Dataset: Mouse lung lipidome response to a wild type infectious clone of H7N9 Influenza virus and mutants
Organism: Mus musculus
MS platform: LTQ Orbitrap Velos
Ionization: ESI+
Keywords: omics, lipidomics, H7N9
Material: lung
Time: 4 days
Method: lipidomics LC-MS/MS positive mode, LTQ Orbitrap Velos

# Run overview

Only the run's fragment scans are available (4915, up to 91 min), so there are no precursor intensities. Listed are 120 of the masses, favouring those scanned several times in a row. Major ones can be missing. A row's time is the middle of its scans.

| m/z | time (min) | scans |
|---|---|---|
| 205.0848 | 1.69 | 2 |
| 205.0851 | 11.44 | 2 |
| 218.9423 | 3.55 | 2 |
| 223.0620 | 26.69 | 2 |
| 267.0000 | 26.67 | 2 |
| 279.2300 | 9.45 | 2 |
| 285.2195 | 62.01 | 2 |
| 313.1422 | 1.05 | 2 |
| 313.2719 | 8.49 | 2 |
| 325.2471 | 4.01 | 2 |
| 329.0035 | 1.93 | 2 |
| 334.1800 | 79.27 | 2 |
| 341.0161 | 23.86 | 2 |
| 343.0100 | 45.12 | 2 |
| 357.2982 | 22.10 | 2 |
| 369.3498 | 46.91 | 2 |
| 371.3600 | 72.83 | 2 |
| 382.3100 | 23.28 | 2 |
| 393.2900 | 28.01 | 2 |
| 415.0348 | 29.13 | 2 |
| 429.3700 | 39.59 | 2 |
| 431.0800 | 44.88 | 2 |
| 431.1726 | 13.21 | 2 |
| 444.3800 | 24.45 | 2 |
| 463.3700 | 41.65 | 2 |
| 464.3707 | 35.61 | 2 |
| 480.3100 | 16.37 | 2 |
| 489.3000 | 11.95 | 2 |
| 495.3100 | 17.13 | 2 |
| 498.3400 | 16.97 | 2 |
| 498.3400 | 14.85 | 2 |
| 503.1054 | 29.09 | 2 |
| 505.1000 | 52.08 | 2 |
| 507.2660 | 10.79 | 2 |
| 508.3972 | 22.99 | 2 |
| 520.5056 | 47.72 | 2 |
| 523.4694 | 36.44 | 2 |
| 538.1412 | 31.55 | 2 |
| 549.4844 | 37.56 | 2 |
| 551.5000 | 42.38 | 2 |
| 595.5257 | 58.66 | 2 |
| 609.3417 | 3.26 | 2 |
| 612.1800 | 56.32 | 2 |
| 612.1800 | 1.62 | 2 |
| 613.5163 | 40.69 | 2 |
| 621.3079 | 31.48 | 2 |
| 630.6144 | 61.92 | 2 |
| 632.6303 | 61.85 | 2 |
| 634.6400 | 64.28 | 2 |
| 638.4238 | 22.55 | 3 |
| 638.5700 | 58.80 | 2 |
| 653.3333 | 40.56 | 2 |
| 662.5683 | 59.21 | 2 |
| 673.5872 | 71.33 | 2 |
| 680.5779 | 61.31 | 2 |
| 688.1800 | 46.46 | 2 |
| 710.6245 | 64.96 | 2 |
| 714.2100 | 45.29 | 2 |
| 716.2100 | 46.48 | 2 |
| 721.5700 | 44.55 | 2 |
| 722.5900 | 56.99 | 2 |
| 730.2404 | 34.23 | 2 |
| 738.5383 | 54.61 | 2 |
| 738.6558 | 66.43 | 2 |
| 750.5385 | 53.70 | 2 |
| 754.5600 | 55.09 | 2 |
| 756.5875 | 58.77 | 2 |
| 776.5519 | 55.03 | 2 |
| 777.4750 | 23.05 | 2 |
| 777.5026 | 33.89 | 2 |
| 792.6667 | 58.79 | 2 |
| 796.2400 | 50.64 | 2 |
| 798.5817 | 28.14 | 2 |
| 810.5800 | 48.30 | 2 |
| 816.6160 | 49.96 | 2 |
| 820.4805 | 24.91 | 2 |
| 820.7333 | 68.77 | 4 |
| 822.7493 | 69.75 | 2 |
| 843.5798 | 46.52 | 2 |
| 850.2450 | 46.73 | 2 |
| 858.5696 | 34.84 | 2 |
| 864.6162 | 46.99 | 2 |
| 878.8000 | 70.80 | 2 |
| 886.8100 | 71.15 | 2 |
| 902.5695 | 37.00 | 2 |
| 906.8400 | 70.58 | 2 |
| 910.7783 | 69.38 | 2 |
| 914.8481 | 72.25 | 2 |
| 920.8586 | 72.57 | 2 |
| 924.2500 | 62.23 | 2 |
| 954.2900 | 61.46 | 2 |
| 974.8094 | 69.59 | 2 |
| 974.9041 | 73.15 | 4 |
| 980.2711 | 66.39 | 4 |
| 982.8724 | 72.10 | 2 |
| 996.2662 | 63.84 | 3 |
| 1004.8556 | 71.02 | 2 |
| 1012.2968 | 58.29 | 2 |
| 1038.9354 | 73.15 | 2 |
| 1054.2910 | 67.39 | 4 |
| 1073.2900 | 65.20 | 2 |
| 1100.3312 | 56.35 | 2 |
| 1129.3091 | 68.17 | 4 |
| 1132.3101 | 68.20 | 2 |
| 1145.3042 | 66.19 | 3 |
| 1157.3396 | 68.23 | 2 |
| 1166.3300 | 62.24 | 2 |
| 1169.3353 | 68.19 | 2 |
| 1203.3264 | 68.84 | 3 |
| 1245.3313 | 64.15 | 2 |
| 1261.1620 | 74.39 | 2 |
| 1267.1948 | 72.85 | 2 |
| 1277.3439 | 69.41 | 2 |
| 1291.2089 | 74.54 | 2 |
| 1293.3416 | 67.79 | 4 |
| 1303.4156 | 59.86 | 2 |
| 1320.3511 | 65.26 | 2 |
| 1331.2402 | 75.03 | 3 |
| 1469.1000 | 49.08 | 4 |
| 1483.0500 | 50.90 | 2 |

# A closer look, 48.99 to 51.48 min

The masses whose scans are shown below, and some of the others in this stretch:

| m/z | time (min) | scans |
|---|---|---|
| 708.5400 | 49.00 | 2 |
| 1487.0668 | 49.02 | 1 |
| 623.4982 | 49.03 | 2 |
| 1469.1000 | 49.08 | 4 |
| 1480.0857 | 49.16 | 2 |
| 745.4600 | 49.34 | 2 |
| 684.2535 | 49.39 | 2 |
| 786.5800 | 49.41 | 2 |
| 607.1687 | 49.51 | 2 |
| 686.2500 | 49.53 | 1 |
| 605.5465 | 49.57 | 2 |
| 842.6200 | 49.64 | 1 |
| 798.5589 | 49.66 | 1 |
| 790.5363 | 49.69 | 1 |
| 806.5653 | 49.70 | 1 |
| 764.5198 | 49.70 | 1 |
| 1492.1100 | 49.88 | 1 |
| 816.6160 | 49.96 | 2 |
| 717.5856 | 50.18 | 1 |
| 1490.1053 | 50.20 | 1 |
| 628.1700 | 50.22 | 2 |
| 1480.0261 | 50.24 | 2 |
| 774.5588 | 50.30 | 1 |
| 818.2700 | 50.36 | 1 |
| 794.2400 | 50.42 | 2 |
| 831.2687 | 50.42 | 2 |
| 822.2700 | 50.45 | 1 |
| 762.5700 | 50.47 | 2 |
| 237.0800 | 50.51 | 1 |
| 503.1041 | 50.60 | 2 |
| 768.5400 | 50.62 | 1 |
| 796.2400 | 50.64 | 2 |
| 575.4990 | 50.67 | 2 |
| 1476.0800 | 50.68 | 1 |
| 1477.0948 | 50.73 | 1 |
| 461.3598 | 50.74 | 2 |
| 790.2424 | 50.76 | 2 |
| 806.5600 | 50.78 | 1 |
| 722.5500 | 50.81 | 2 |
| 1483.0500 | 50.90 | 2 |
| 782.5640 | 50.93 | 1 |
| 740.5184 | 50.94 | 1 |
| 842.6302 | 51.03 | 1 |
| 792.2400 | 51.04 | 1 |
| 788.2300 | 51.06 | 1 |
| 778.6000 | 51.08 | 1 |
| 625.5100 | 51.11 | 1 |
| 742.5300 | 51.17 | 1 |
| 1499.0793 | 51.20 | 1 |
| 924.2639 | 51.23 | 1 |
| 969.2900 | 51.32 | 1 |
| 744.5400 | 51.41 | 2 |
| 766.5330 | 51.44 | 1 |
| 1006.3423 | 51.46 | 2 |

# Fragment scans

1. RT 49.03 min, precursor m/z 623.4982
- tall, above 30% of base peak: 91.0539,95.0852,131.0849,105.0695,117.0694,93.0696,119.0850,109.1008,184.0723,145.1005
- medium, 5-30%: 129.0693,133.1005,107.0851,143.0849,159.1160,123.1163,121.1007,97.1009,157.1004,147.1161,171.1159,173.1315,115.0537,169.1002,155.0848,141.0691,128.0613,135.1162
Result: Precursor ion composition C41H67O4+; no structure assigned.

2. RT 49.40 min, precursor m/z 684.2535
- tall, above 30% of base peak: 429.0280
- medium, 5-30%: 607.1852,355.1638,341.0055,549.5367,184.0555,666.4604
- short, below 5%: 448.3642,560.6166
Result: Reads as siloxane background ion. This scan alone may not settle the call. (p = 0.93)

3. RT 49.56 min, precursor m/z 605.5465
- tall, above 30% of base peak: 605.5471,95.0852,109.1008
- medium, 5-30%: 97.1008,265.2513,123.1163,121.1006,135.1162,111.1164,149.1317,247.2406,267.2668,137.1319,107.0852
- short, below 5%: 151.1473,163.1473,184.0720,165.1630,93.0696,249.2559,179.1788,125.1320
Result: Ion C39H73O4+, likely [M+H-H2O]+ of C39H74O5; structure open. (p = 0.95)

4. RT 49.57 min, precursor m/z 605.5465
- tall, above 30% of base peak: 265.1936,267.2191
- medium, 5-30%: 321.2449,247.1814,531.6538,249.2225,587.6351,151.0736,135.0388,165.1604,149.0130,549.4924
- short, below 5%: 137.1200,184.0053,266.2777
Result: Composition C39H73O4+; not identified further. This scan alone may not settle the call.

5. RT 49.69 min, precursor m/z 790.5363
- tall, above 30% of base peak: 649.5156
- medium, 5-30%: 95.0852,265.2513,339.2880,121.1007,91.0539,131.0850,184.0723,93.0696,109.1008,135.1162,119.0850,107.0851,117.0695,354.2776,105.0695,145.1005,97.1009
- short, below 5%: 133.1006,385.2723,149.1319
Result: Composition C45H77NO8P+; not identified further. (p = 1.00)

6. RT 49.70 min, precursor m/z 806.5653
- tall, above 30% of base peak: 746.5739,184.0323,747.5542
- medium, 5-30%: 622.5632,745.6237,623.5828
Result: Tentative composition C46H81NO8P+. This scan alone may not settle the call.

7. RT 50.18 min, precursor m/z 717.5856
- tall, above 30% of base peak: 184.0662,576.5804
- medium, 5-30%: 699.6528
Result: Tentative composition C40H82N2O6P+. This scan alone may not settle the call.

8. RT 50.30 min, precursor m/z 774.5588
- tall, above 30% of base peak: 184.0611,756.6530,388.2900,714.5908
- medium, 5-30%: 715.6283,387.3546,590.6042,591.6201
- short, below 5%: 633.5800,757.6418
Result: Tentative composition C42H81NO9P+. This scan alone may not settle the call.

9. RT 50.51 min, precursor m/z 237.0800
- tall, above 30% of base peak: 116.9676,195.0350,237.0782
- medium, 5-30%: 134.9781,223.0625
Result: Reads as inorganic or metal-containing ion. (p = 0.93)

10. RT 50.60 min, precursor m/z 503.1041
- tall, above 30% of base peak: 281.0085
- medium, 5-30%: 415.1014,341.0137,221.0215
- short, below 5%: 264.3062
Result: Reads as siloxane background ion. This scan alone may not settle the call. (p = 0.93)

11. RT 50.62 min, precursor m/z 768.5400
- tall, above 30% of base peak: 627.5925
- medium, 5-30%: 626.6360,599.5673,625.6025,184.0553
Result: Probably PE 38:5, C43H76NO8P, as [M+H]+. The selected precursor is its M+2 isotope peak. (p = 0.85)

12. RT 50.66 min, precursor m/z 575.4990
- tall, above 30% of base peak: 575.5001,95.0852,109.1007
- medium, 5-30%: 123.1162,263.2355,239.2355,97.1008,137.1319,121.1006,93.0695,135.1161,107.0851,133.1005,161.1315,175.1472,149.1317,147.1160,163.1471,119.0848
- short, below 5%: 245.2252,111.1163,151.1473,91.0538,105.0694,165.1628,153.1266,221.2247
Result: Composition C37H67O4+; not identified further. (p = 0.99)

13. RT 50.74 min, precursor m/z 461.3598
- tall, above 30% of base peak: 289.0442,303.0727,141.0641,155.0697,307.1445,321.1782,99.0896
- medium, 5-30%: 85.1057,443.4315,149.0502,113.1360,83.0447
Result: Tentative composition C29H49O4+. This scan alone may not settle the call. Much of the strong signal is not assigned to this ion.

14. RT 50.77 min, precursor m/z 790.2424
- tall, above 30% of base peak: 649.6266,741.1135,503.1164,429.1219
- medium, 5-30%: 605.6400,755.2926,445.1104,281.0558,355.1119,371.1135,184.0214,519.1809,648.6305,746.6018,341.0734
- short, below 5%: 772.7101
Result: Reads as siloxane background ion. This scan alone may not settle the call. (p = 0.93)

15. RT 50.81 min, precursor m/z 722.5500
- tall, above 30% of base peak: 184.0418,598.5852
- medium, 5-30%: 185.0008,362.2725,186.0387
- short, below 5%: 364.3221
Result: Tentative composition C40H77NNaO8+. This ion alone may not settle the call.

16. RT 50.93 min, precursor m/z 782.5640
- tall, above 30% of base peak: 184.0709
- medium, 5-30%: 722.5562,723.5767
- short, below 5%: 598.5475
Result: Tentative composition C44H81NO8P+.

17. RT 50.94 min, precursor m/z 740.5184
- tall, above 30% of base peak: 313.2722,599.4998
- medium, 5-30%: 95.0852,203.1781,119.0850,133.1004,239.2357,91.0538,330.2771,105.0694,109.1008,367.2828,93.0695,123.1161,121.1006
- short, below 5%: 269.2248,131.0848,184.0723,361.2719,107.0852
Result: Fragments are those of a phosphatidylethanolamine. Mass fits PE 36:4, C41H74NO8P, as [M+H]+. Sum composition; the individual chains are not resolved.

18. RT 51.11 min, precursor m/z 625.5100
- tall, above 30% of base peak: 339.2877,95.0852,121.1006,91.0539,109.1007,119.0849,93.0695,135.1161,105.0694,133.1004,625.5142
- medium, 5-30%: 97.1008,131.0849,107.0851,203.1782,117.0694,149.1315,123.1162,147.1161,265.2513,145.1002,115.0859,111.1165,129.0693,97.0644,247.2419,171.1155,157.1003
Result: Candidate ion formulas, none certain: C36H69N2O6+ 0.26. Low-mass fragments fit 121.1006 C9H13+, 119.0849 C9H11+, 109.1007 C8H13+, 95.0852 C7H11+, 91.0539 C7H7+.

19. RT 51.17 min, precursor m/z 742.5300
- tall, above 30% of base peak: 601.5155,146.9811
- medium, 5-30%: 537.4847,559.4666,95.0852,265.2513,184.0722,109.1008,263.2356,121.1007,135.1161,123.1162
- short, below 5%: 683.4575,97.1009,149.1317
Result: Composition C41H77NO8P+; not identified further. (p = 1.00)

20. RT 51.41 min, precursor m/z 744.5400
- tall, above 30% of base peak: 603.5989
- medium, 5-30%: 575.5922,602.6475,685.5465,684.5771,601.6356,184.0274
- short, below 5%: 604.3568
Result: Tentative composition C41H77NO8P+. The selected precursor is its M+2 isotope peak.

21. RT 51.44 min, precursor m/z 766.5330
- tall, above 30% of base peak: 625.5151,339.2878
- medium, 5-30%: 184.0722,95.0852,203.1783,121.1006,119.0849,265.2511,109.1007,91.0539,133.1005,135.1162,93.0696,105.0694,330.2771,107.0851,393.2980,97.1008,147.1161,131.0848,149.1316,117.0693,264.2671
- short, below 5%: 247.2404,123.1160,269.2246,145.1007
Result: Composition C43H77NO8P+; not identified further. (p = 1.00) Likely class: Glycerophospholipids.

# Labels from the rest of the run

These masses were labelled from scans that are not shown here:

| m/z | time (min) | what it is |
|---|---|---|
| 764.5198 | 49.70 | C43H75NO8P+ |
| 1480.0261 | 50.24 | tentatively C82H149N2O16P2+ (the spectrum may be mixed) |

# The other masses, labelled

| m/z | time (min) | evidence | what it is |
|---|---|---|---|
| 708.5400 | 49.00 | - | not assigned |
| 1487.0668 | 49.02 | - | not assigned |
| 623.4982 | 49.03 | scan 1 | C41H67O4+ |
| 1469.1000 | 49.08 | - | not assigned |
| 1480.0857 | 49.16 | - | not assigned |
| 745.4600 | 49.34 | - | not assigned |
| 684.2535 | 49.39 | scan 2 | probably a siloxane background ion |
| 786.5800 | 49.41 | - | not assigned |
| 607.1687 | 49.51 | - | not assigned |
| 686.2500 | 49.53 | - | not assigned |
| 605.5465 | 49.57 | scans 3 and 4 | probably C39H74O5 [M+H-H2O]+ |
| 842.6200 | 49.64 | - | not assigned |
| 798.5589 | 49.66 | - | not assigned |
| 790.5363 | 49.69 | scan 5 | C45H77NO8P+ |
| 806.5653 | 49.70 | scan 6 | tentatively C46H81NO8P+ |
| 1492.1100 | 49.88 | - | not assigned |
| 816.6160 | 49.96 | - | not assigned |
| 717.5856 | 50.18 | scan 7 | tentatively C40H82N2O6P+ |
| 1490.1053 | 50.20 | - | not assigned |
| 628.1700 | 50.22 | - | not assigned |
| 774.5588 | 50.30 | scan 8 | tentatively C42H81NO9P+ |
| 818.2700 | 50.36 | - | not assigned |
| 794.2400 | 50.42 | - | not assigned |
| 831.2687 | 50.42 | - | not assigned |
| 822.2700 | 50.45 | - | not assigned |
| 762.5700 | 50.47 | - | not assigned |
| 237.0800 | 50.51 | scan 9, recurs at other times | probably an inorganic or metal-containing ion (perhaps background, or a peak's tail) |
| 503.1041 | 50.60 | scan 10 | probably a siloxane background ion |
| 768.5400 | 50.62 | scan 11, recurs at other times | perhaps an isotope peak of C43H77NO8P+ (perhaps background, or a peak's tail) |
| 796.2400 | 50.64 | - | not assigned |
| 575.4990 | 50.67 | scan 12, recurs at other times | C37H67O4+ (perhaps background, or a peak's tail) |
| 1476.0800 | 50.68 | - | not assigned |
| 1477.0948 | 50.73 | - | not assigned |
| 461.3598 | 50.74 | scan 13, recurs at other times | tentatively C29H49O4+ (the spectrum may be mixed) (perhaps background, or a peak's tail) |
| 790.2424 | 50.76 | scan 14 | probably a siloxane background ion |
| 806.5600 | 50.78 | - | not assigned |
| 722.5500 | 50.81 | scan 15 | tentatively C40H77NNaO8+ |
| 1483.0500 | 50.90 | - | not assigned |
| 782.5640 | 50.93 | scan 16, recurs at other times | tentatively C44H81NO8P+ (perhaps background, or a peak's tail) |
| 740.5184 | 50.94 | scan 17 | PE 36:4, C41H74NO8P [M+H]+ |
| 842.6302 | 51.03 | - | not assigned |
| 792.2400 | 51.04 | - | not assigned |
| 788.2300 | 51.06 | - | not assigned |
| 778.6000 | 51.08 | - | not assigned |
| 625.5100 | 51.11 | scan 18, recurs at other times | not assigned (perhaps background, or a peak's tail) |
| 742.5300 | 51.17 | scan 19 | C41H77NO8P+ |
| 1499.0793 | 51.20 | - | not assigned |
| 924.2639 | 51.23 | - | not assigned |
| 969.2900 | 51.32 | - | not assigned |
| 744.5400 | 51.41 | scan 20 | perhaps an isotope peak of C41H77NO8P+ |
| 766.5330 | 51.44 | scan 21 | C43H77NO8P+ |
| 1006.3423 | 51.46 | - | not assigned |